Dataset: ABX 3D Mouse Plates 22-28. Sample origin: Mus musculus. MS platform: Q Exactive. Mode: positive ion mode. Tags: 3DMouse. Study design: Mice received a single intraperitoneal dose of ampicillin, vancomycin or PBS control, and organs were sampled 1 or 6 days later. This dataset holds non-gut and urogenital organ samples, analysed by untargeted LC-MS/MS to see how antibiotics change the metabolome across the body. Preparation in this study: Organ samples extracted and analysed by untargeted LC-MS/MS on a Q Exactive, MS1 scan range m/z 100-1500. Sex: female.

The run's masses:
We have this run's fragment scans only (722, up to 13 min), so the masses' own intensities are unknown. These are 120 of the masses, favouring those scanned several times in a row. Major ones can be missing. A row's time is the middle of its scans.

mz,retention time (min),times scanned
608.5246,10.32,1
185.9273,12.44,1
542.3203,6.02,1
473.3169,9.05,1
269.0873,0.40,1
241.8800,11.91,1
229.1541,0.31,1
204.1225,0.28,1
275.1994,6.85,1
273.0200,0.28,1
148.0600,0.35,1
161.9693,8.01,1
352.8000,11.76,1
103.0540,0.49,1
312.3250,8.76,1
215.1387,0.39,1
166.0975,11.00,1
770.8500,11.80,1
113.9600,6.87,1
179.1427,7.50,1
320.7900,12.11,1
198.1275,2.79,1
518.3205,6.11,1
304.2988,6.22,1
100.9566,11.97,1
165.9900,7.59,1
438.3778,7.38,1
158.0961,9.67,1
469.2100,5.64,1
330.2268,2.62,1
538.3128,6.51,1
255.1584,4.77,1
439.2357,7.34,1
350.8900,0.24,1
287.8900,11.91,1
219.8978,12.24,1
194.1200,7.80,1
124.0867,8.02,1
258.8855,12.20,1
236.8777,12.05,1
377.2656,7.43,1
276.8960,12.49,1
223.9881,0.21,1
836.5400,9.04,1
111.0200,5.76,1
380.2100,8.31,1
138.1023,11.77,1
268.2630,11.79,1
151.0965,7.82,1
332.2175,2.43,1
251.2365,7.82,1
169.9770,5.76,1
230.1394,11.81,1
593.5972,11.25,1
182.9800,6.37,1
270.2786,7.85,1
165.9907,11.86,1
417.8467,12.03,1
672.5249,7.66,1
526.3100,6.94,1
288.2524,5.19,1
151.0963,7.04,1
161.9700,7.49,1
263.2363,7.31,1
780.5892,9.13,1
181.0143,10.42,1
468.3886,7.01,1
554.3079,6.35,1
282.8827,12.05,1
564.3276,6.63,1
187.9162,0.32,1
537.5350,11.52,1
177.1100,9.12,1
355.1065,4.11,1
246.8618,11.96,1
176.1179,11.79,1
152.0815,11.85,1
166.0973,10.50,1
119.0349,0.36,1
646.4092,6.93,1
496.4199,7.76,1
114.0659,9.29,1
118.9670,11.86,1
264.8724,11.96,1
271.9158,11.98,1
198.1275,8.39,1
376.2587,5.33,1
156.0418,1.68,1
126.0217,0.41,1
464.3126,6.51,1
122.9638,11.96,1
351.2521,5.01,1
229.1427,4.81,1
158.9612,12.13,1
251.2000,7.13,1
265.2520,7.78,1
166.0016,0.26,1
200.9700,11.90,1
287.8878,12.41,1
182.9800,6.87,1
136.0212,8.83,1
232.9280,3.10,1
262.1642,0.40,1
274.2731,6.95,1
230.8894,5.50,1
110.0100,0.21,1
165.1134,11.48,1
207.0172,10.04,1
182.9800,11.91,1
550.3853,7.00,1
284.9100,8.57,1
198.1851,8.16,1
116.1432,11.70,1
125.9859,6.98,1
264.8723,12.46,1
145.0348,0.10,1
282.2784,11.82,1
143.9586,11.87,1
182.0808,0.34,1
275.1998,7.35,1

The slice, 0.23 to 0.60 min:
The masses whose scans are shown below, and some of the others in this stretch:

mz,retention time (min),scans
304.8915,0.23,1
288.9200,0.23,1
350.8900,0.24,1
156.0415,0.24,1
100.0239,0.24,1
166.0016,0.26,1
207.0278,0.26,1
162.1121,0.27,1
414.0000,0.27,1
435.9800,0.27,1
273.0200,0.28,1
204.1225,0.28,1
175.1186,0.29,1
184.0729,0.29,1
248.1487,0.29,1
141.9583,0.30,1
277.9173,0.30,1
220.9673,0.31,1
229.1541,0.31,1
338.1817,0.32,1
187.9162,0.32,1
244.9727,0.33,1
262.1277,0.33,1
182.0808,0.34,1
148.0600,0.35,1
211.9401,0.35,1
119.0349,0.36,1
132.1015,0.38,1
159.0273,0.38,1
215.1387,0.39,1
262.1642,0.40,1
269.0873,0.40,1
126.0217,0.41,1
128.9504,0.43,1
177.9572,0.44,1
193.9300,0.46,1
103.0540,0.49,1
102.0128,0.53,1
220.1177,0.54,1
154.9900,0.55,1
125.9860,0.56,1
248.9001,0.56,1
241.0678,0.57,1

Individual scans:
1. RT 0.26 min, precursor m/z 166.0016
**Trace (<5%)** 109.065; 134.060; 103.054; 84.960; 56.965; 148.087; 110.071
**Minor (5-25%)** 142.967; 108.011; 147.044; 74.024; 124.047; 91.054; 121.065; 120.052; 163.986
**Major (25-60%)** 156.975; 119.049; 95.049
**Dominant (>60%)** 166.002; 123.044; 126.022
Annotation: Small ions: 74.024 C2H4NO2+.

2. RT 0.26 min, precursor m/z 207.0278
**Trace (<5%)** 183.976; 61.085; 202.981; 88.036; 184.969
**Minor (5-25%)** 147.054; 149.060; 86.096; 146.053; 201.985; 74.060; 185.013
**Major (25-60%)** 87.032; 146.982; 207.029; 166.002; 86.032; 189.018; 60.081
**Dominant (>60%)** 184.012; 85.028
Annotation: Precursor loses H2O to 189.018. Small ions: 85.028 C4H5O2+, 74.060 C3H8NO+. Often a marker: 85.028 (the acylcarnitine marker); isomers are possible.

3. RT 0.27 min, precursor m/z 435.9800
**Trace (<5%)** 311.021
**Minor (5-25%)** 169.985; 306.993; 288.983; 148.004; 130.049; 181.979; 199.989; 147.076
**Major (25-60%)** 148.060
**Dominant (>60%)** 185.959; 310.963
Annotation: Small ions: 148.060 C5H10NO4+, 147.076 C5H11N2O3+, 130.049 C5H8NO3+.

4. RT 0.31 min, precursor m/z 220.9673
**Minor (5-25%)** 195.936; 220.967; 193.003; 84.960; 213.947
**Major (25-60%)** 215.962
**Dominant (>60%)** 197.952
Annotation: Likely inorganic or metal-containing ion. (p = 0.80)

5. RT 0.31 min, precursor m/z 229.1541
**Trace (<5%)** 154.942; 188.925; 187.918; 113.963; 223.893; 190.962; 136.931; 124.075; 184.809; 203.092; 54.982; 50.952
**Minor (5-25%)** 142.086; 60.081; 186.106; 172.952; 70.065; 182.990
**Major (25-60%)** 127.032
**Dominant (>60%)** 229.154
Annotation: Composition C11H21N2O3+; not identified further. This scan alone may not settle the call.

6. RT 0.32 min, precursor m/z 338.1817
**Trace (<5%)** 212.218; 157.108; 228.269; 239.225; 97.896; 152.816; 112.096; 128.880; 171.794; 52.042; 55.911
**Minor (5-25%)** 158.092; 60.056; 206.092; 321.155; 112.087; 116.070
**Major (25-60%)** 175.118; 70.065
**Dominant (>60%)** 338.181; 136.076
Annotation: [M+H]+ of C15H23N5O4; probably Kyotorphin, N=C(N)NCCCC(NC(=O)C(N)Cc1ccc(O)cc1)C(=O)O or a near isomer. (p = 0.80). Likely class: Carboxylic acids and derivatives.
Peaks:
- m/z 70.065 C4H8N+
- m/z 112.087 C5H10N3+
- m/z 116.070 C5H10NO2+
- m/z 136.076 C8H10NO+
- m/z 157.108 C6H13N4O+
- m/z 158.092 C6H12N3O2+
- m/z 175.118 C6H15N4O2+
- m/z 206.092 C10H12N3O2+
- m/z 321.155 C15H21N4O4+ (loss of NH3)
- m/z 338.181 precursor

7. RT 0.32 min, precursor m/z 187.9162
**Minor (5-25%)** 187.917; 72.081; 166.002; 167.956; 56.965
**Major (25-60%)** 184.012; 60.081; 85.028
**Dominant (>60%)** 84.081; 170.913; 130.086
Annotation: Unassigned.

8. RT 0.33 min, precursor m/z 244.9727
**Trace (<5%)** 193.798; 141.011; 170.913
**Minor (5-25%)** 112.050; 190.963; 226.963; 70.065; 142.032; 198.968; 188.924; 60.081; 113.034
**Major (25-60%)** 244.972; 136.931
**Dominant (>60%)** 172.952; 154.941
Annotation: Likely inorganic or metal-containing ion. (p = 0.80)

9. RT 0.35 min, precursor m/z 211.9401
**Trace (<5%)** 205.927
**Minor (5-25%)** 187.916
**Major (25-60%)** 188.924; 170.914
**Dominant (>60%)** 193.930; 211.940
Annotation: Likely inorganic or metal-containing ion. (p = 0.80)

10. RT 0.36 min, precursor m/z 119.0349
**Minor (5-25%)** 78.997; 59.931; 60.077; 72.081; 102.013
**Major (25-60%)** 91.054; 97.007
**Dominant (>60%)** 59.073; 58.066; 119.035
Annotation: Best ion formula, uncertain: C5H3N4+. Another ion of the same compound would help confirm this.

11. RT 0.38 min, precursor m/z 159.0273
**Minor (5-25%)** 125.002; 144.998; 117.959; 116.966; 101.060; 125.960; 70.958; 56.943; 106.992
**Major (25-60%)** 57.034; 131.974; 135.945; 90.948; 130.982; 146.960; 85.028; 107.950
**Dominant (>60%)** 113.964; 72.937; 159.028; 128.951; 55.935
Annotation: Likely inorganic or metal-containing ion. (p = 0.80)

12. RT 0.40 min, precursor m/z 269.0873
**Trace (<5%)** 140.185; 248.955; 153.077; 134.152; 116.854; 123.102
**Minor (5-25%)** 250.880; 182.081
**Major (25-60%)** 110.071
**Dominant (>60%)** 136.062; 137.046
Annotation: Likely Inosine, O=c1nc[nH]c2c1ncn2C1OC(CO)C(O)C1O (C10H12N4O5, [M+H]+). (p = 0.86). Likely class: Purine nucleosides.
Candidates for C10H12N4O5 [M+H]+, with the chance of each:
- Inosine, O=c1nc[nH]c2c1ncn2C1OC(CO)C(O)C1O: 0.86
- not listed: 0.14
Peaks:
- m/z 110.071 C5H8N3+
- m/z 137.046 C5H5N4O+
- m/z 182.081 C9H12NO3+ (loss of CHN3O2)

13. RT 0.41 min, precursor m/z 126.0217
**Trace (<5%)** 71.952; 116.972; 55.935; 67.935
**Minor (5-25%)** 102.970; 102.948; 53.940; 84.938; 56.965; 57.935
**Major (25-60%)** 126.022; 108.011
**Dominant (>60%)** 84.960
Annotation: C2H7NO3S, seen as [M+H]+; assigned to Taurine, NCCS(=O)(=O)O. Much of the strong signal is not assigned to this ion.

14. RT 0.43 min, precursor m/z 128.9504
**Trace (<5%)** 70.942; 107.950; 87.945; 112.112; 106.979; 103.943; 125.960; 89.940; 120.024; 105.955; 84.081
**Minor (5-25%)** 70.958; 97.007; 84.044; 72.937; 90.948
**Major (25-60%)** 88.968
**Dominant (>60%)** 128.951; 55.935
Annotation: Likely inorganic or metal-containing ion. (p = 0.80)

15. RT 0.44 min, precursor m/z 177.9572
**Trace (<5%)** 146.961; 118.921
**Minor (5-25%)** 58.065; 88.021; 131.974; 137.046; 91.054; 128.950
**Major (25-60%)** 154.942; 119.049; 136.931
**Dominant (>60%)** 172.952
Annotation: Likely inorganic or metal-containing ion. (p = 0.80)

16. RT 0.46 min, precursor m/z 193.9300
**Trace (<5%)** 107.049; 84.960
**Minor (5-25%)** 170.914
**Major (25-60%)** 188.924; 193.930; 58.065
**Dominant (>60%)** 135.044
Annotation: Likely inorganic or metal-containing ion. This scan alone may not settle the call. (p = 0.74)

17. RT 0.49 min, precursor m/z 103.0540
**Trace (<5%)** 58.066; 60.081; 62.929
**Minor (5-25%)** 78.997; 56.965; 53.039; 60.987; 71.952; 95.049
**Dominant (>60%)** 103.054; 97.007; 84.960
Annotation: Composition C8H7+; not identified further. This scan alone may not settle the call. Much of the strong signal is not assigned to this ion.

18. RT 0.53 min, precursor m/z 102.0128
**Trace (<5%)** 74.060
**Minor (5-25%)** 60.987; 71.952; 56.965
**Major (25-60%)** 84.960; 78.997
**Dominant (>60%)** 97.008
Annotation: Likely inorganic or metal-containing ion. (p = 0.80)

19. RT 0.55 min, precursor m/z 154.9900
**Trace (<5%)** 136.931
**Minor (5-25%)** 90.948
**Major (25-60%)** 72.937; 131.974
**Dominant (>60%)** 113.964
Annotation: Likely inorganic or metal-containing ion. (p = 0.80)

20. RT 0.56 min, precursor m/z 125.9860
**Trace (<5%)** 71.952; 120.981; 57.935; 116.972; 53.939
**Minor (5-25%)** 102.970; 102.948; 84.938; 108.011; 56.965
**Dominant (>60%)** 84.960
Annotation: Likely inorganic or metal-containing ion. (p = 0.80)

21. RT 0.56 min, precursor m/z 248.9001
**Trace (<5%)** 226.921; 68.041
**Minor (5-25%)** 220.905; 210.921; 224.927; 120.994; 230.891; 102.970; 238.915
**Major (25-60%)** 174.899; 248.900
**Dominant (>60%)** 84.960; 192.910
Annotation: Likely inorganic or metal-containing ion. (p = 0.80)

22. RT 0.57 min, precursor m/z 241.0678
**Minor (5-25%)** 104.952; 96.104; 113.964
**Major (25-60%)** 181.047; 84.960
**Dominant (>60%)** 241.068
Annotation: Likely formula C9H14O6 ([M+Na]+, ion C9H14NaO6+).

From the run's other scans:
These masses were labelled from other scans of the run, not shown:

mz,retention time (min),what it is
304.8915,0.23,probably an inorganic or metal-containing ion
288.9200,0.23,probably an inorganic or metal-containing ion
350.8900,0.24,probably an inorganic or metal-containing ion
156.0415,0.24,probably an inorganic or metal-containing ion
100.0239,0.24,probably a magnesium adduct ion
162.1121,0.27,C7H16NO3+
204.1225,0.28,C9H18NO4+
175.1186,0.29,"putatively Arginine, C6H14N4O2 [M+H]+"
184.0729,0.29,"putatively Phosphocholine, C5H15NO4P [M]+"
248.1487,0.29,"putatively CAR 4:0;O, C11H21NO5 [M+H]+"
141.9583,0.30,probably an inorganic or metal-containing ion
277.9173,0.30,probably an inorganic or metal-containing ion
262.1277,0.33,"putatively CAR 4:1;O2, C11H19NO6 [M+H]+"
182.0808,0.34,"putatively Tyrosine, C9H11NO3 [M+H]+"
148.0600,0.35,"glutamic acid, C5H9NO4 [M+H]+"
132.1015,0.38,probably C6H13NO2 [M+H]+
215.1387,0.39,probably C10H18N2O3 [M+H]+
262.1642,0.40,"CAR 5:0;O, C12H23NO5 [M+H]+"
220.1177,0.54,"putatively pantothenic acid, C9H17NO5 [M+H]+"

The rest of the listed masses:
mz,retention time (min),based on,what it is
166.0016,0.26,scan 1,no label
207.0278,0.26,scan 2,no label
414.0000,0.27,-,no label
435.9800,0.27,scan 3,no label
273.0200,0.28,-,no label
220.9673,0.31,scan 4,probably an inorganic or metal-containing ion
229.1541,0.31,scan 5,probably C11H21N2O3+
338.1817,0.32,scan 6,"likely Kyotorphin or an isomer, C15H23N5O4 [M+H]+"
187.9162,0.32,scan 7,no label
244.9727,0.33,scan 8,probably an inorganic or metal-containing ion
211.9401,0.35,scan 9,probably an inorganic or metal-containing ion
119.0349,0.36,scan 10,tentatively C5H3N4+
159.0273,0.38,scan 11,probably an inorganic or metal-containing ion
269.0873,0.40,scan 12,"likely Inosine, C10H12N4O5 [M+H]+"
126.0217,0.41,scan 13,"likely Taurine, C2H7NO3S [M+H]+ (the spectrum may be mixed)"
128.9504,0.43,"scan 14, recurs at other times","probably an inorganic or metal-containing ion (perhaps background, or a peak's tail)"
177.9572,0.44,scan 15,probably an inorganic or metal-containing ion
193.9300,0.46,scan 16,probably an inorganic or metal-containing ion
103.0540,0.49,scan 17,probably C8H7+ (the spectrum may be mixed)
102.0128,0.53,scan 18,probably an inorganic or metal-containing ion
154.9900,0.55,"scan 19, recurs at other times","probably an inorganic or metal-containing ion (perhaps background, or a peak's tail)"
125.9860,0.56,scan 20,probably an inorganic or metal-containing ion
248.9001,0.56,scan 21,probably an inorganic or metal-containing ion
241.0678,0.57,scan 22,probably C9H14O6 [M+Na]+